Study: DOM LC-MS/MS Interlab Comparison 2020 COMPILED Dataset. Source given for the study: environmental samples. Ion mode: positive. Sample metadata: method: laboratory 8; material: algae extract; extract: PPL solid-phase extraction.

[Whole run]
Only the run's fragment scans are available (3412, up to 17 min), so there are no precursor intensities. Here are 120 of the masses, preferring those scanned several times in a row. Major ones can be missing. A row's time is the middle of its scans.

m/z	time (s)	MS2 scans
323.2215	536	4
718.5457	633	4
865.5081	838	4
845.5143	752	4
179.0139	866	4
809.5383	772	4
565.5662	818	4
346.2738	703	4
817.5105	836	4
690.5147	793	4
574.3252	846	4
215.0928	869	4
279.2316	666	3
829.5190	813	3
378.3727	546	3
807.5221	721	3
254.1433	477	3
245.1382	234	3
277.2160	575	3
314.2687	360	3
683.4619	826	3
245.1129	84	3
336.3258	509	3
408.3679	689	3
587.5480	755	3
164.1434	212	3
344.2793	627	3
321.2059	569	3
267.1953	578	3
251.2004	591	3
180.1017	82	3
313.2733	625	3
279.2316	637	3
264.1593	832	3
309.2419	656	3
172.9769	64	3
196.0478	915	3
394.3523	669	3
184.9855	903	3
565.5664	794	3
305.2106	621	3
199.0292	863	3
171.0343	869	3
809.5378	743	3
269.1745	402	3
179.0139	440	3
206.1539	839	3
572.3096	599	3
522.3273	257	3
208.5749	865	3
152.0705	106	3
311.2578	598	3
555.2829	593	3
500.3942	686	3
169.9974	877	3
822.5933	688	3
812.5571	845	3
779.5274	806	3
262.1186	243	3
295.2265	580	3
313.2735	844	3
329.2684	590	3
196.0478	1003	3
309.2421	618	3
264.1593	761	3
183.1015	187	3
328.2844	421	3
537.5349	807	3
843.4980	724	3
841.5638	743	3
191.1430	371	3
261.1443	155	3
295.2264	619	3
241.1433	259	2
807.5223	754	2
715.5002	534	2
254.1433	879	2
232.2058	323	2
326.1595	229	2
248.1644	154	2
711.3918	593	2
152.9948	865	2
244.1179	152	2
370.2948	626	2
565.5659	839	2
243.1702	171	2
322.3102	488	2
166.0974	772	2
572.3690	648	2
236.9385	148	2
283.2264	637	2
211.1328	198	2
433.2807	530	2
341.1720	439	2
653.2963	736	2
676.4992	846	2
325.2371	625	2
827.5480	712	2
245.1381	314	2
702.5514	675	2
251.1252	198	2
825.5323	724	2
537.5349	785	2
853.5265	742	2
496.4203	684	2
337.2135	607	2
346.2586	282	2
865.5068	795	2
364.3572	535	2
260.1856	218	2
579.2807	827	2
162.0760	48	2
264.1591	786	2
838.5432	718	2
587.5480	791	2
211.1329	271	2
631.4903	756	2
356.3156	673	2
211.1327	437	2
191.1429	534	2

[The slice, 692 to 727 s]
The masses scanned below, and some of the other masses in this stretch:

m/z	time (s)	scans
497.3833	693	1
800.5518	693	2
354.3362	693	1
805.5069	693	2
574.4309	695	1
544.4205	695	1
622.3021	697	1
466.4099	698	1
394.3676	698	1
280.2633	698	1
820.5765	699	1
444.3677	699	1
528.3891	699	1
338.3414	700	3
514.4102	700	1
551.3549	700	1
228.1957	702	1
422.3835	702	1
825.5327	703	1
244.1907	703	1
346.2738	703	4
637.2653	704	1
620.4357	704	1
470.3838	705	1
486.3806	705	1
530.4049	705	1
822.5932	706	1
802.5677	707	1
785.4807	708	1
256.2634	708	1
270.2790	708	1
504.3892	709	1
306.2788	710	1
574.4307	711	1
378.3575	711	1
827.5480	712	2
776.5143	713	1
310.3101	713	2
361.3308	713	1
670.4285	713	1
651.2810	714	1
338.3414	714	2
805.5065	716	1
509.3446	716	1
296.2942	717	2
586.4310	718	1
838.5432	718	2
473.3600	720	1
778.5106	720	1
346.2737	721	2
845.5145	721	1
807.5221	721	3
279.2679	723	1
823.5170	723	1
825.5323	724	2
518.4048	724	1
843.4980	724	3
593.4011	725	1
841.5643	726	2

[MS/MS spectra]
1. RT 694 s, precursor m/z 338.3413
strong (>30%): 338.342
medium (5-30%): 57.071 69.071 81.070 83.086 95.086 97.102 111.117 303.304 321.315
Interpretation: Likely formula C22H43NO ([M+H]+, ion C22H44NO+). Confidence 0.96. Likely class: Fatty Acyls.
Peak assignments:
338.342 C22H44NO+ precursor
321.315 C22H41O+
303.304 C22H39+
111.117 C8H15+
97.102 C7H13+
95.086 C7H11+
83.086 C6H11+
81.070 C6H9+
69.071 C5H9+
57.071 C4H9+

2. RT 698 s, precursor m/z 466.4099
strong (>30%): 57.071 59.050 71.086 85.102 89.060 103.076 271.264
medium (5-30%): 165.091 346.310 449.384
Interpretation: Tentatively CCCCCCCCCCCCCCCOCCOCCOCCOCCOCCO or a related isomer (C25H52O6, [M+NH4]+). Confidence 0.50. Likely class: Organooxygen compounds.
Candidates for C25H52O6 [M+NH4]+, with the chance of each:
CCCCCCCCCCCCCCCOCCOCCOCCOCCOCCO: 0.12
CCCCCCCCCCCCCOCC(C)OCC(C)OCCOCCOCCO: 0.05
not listed: 0.83
Peak assignments:
449.384 C25H53O6+
165.091 C10H13O2+
103.076 C5H11O2+
85.102 C6H13+
71.086 C5H11+
59.050 C3H7O+
57.071 C4H9+

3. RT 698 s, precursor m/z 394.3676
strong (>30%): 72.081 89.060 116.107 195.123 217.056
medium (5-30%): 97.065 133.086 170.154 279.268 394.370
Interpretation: Best ion formula, uncertain: C25H48NO2+. Confidence 0.70.
Peak assignments:
394.370 C25H48NO2+ precursor
279.268 C19H35O+
170.154 C10H20NO+
116.107 C6H14NO+
97.065 C6H9O+
72.081 C4H10N+

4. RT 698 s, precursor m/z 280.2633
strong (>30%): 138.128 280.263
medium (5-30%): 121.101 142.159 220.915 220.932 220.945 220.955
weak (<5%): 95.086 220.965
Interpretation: Best ion formula, uncertain: C18H34NO+. Confidence 0.52.
Peak assignments:
280.263 C18H34NO+ precursor
142.159 C9H20N+
138.128 C9H16N+
121.101 C9H13+
95.086 C7H11+

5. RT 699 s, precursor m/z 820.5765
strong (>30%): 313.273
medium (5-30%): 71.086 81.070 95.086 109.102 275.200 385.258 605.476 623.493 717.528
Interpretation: By mass alone: 109.102 C8H13+, 95.086 C7H11+, 81.070 C6H9+, 71.086 C5H11+.

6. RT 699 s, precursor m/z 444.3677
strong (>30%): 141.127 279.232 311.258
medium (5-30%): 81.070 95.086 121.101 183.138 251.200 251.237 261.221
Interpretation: Likely formula C25H46O5 ([M+NH4]+, ion C25H50NO5+). This scan alone may not settle the call. Confidence 0.72.
Peak assignments:
311.258 C19H35O3+
251.237 C17H31O+
183.138 C11H19O2+
141.127 C9H17O+
121.101 C9H13+
95.086 C7H11+
81.070 C6H9+

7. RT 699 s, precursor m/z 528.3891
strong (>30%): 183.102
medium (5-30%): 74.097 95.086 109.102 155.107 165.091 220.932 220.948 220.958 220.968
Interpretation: Likely formula C29H50O7 ([M+NH4]+, ion C29H54NO7+). Confidence 0.76.
Peak assignments:
183.102 C10H15O3+
165.091 C10H13O2+
155.107 C9H15O2+
109.102 C8H13+
95.086 C7H11+

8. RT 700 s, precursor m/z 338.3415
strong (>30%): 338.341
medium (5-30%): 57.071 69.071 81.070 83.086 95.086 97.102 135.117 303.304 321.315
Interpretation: Likely formula C22H43NO ([M+H]+, ion C22H44NO+). Confidence 0.95.
Peak assignments:
338.341 C22H44NO+ precursor
321.315 C22H41O+
303.304 C22H39+
135.117 C10H15+
97.102 C7H13+
95.086 C7H11+
83.086 C6H11+
81.070 C6H9+
69.071 C5H9+
57.071 C4H9+

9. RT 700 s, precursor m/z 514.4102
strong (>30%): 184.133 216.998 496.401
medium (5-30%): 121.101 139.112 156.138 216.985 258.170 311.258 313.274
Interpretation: Ion formula C29H56NO6+; adduct and structure open. Confidence 0.98.
Peak assignments:
496.401 C29H54NO5+
313.274 C19H37O3+
311.258 C19H35O3+
258.170 C13H24NO4+
184.133 C10H18NO2+
156.138 C9H18NO+
139.112 C9H15O+
121.101 C9H13+

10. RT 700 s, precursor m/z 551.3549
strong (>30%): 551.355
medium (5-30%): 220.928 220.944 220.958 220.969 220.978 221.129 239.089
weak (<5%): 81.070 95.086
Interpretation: Ion formula C29H52NaO8+; adduct and structure open. Another ion of the same compound would help confirm this.

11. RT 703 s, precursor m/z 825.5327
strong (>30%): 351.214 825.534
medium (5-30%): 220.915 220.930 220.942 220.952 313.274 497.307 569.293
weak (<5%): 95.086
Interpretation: By mass alone: 95.086 C7H11+.

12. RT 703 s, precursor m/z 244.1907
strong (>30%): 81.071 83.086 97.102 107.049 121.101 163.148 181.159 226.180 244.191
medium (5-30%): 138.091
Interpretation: Likely formula C13H25NO3 ([M+H]+, ion C13H26NO3+). Confidence 0.90. Likely class: Fatty Acyls.
Candidates for C13H25NO3 [M+H]+, with the chance of each:
13-amino-13-oxotridecanoic acid, NC(=O)CCCCCCCCCCCC(=O)O (in silico): 0.13
not listed: 0.87
Peak assignments:
244.191 C13H26NO3+ precursor
226.180 C13H24NO2+
181.159 C12H21O+
163.148 C12H19+
121.101 C9H13+
107.049 C7H7O+
97.102 C7H13+
83.086 C6H11+
81.071 C6H9+

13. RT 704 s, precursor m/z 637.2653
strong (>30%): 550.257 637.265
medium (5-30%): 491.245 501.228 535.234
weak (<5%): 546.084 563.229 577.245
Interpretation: Candidate ion formulas, none certain: C36H37N4O7+, score 0.09.

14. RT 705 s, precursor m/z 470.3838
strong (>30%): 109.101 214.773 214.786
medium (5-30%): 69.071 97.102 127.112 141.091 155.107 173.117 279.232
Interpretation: Best ion formula, uncertain: C27H52NO5+. Another ion of the same compound would help confirm this. Much of the strong signal is not assigned to this ion.

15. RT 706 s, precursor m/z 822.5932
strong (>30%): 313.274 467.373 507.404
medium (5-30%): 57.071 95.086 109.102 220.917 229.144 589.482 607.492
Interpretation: Likely formula C43H80O13 ([M+NH4]+, ion C43H84NO13+). Confidence 0.75.
Peak assignments:
467.373 C28H51O5+
313.274 C19H37O3+
229.144 C12H21O4+
109.102 C8H13+
95.086 C7H11+
57.071 C4H9+

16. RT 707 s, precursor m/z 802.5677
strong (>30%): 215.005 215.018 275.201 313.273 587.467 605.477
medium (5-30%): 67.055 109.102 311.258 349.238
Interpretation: By mass alone: 109.102 C8H13+.

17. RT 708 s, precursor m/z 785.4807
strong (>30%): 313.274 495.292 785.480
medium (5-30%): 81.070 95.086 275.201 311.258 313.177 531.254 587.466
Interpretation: By mass alone: 95.086 C7H11+, 81.070 C6H9+.

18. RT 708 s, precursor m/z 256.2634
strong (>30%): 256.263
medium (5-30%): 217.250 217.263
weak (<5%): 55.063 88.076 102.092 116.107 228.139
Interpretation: Best ion formula, uncertain: C16H34NO+. This scan alone may not settle the call.

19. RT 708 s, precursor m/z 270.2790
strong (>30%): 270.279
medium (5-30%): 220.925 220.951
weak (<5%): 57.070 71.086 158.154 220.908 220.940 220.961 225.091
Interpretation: Best ion formula, uncertain: C17H36NO+.

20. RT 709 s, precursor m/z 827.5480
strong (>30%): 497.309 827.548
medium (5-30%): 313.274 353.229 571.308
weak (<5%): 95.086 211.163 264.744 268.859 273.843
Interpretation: Likely formula C43H80O13 ([M+Na]+, ion C43H80NaO13+). Another ion of the same compound would help confirm this. Confidence 0.71.
Peak assignments:
827.548 C43H80NaO13+ precursor
571.308 C27H48NaO11+
497.309 C25H46NaO8+
353.229 C18H34NaO5+
313.274 C19H37O3+
95.086 C7H11+

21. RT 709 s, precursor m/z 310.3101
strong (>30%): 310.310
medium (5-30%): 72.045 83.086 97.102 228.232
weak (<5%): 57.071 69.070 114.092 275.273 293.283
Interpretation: A weak lead: FA 20:1 amide, C20H39NO, [M+H]+. Confidence 0.51.
Peak assignments:
310.310 C20H40NO+ precursor
275.273 C20H35+
228.232 C14H30NO+
114.092 C6H12NO+
97.102 C7H13+
83.086 C6H11+
72.045 C3H6NO+
69.070 C5H9+
57.071 C4H9+

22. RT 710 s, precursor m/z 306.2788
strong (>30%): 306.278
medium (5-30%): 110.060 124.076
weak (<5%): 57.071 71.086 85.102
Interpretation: Tentatively 4-(tetradecylamino)phenol, CCCCCCCCCCCCCCNc1ccc(O)cc1 or a related isomer (C20H35NO, [M+H]+). Confidence 0.62. Likely class: Organonitrogen compounds.
Peak assignments:
306.278 C20H36NO+ precursor
124.076 C7H10NO+
110.060 C6H8NO+
71.086 C5H11+
57.071 C4H9+

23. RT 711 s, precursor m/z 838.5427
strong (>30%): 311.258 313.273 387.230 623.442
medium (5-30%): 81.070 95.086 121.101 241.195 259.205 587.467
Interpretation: By mass alone: 121.101 C9H13+, 95.086 C7H11+, 81.070 C6H9+.

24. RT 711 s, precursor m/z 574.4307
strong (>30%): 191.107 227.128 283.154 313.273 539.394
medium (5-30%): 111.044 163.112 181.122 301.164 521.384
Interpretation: Best ion formula, uncertain: C31H60NO8+.
Peak assignments:
539.394 C31H55O7+
521.384 C31H53O6+
313.273 C19H37O3+
301.164 C15H25O6+
283.154 C15H23O5+
227.128 C12H19O4+
191.107 C12H15O2+
181.122 C11H17O2+
163.112 C11H15O+
111.044 C6H7O2+

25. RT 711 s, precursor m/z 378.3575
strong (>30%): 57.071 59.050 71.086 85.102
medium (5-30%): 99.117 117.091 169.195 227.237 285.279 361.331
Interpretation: Tentatively 1-[1-(1-dodecoxypropan-2-yloxy)propan-2-yloxy]propan-2-ol, CCCCCCCCCCCCOCC(C)OCC(C)OCC(C)O or a related isomer (C21H44O4, [M+NH4]+). Confidence 0.68. Likely class: Organooxygen compounds.
Peak assignments:
361.331 C21H45O4+
285.279 C18H37O2+
169.195 C12H25+
117.091 C6H13O2+
99.117 C7H15+
85.102 C6H13+
71.086 C5H11+
59.050 C3H7O+
57.071 C4H9+

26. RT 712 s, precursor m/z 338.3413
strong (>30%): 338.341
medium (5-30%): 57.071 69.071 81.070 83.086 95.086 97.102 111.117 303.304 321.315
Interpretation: Likely formula C22H43NO ([M+H]+, ion C22H44NO+). Confidence 0.95. Likely class: Fatty Acyls.
Peak assignments:
338.341 C22H44NO+ precursor
321.315 C22H41O+
303.304 C22H39+
111.117 C8H15+
97.102 C7H13+
95.086 C7H11+
83.086 C6H11+
81.070 C6H9+
69.071 C5H9+
57.071 C4H9+

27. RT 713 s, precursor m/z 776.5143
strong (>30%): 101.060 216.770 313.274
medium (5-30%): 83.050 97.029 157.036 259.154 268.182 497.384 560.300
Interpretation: By mass alone: 101.060 C5H9O2+, 97.029 C5H5O2+, 83.050 C5H7O+.

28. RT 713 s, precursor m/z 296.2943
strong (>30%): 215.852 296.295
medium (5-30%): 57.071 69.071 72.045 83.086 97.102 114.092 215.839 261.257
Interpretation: Ion formula C19H38NO+; adduct and structure open. Confidence 0.98.
Peak assignments:
296.295 C19H38NO+ precursor
261.257 C19H33+
114.092 C6H12NO+
97.102 C7H13+
83.086 C6H11+
72.045 C3H6NO+
69.071 C5H9+
57.071 C4H9+

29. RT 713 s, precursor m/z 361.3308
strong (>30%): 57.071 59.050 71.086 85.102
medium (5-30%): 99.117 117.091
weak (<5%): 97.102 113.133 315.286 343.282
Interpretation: Comes out with scan 25, and the two masses fit one molecule, C21H44O4, as [M+NH4]+ there and [M+H]+ here. Tentatively 1-[1-(1-dodecoxypropan-2-yloxy)propan-2-yloxy]propan-2-ol, CCCCCCCCCCCCOCC(C)OCC(C)OCC(C)O or a related isomer (C21H44O4, [M+H]+). Confidence 0.53. Likely class: Organooxygen compounds.
Peak assignments:
117.091 C6H13O2+
113.133 C8H17+
99.117 C7H15+
97.102 C7H13+
85.102 C6H13+
71.086 C5H11+
59.050 C3H7O+
57.071 C4H9+

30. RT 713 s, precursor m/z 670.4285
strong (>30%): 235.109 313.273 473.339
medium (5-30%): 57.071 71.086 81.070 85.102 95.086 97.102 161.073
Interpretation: Candidate ion formulas, none certain: C32H65NO11P+, score 0.75. Assuming C32H65NO11P+: fragment formulas: 473.339 C26H50O5P+, 313.273 C19H37O3+, 235.109 C10H20O4P+, 97.102 C7H13+, 95.086 C7H11+, 85.102 C6H13+, 81.070 C6H9+, 71.086 C5H11+, 57.071 C4H9+.

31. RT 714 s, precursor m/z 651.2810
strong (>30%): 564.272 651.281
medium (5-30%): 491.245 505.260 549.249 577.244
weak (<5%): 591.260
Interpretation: Candidate ion formulas, none certain: C37H39N4O7+, score 0.09.

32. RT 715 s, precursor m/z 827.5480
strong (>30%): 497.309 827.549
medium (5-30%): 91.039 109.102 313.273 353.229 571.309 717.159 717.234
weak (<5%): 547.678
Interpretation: Best ion formula, uncertain: C43H80NaO13+. Another ion of the same compound would help confirm this. Confidence 0.73.
Peak assignments:
827.549 C43H80NaO13+ precursor
571.309 C27H48NaO11+
497.309 C25H46NaO8+
313.273 C19H37O3+
109.102 C8H13+
91.039 C3H7O3+

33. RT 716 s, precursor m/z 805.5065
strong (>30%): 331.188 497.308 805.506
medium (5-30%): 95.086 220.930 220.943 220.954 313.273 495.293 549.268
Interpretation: Best ion formula, uncertain: C43H74NaO12+. Another ion of the same compound would help confirm this.

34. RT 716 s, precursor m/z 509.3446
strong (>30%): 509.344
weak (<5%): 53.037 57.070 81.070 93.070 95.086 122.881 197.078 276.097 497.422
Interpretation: Best ion formula, uncertain: C27H50NaO7+. Confidence 0.68.
Peak assignments:
509.344 C27H50NaO7+ precursor
197.078 C8H14NaO4+
95.086 C7H11+
93.070 C7H9+
81.070 C6H9+
57.070 C4H9+

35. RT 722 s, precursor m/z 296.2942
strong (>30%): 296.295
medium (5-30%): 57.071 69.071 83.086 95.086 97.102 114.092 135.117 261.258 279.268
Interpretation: A weak lead: FA 19:1 amide, C19H37NO, [M+H]+. Confidence 0.63.
Peak assignments:
296.295 C19H38NO+ precursor
279.268 C19H35O+
261.258 C19H33+
135.117 C10H15+
114.092 C6H12NO+
97.102 C7H13+
95.086 C7H11+
83.086 C6H11+
69.071 C5H9+
57.071 C4H9+

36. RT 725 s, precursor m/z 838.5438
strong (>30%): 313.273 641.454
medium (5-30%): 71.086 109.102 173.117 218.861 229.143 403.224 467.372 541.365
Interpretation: By mass alone: 173.117 C9H17O3+, 109.102 C8H13+.

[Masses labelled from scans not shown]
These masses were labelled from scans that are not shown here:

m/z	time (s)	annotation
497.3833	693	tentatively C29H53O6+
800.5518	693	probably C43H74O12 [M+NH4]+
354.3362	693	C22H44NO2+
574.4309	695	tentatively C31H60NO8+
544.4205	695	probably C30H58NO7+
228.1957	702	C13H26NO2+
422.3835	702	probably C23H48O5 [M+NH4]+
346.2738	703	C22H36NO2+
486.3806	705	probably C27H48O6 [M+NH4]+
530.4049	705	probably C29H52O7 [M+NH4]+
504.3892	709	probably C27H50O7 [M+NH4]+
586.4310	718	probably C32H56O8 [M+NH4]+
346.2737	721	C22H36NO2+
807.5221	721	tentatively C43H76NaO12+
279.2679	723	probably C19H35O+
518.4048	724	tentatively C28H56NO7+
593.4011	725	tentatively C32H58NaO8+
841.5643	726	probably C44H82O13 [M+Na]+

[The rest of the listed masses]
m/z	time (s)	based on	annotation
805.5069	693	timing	probably [M+Na]+ of the molecule that gives 800.5518 (C43H74O12)
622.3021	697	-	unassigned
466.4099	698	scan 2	tentatively CCCCCCCCCCCCCCCOCCOCCOCCOCCOCCO or an isomer, C25H52O6 [M+NH4]+, usually a lab contaminant
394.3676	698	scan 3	tentatively C25H48NO2+
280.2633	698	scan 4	tentatively C18H34NO+
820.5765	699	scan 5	unassigned
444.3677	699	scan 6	probably C25H46O5 [M+NH4]+
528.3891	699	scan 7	probably C29H50O7 [M+NH4]+
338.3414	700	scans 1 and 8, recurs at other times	probably C22H43NO [M+H]+ (perhaps background, or a peak's tail)
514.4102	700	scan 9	C29H56NO6+
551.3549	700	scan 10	probably C29H52NaO8+
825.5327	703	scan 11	unassigned
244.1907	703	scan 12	probably C13H25NO3 [M+H]+
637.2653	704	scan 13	unassigned
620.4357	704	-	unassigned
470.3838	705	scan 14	tentatively C27H52NO5+ (the spectrum may be mixed)
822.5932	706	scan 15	probably C43H80O13 [M+NH4]+
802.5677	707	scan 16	unassigned
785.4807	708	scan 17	unassigned
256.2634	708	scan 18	tentatively C16H34NO+
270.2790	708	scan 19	tentatively C17H36NO+
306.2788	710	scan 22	tentatively 4-(tetradecylamino)phenol or an isomer, C20H35NO [M+H]+
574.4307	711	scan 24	tentatively C31H60NO8+
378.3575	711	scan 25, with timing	probably [M+NH4]+ of the molecule that gives 361.3308 (C21H44O4), usually a lab contaminant
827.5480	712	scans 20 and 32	probably C43H80O13 [M+Na]+
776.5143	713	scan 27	unassigned
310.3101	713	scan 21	tentatively FA 20:1 amide, C20H39NO [M+H]+, usually a lab contaminant
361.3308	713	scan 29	tentatively 1-[1-(1-dodecoxypropan-2-yloxy)propan-2-yloxy]propan-2-ol or an isomer, C21H44O4 [M+H]+, usually a lab contaminant
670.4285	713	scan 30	unassigned
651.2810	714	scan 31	unassigned
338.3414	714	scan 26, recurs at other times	probably C22H43NO [M+H]+ (perhaps background, or a peak's tail)
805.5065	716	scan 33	tentatively C43H74NaO12+
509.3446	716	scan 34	tentatively C27H50NaO7+
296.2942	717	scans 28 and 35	tentatively FA 19:1 amide, C19H37NO [M+H]+, usually a lab contaminant
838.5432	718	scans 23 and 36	unassigned
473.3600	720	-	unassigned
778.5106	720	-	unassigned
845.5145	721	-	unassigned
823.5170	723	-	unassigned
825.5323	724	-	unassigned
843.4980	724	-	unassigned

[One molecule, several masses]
- At 693 s, 2 masses probably come from one molecule, C43H74O12: 800.5518 [M+NH4]+ and 805.5069 [M+Na]+.
- At 713 s, 2 masses probably come from one molecule, tentatively 1-[1-(1-dodecoxypropan-2-yloxy)propan-2-yloxy]propan-2-ol or an isomer (C21H44O4), usually a lab contaminant: 361.3308 [M+H]+ and 378.3575 [M+NH4]+.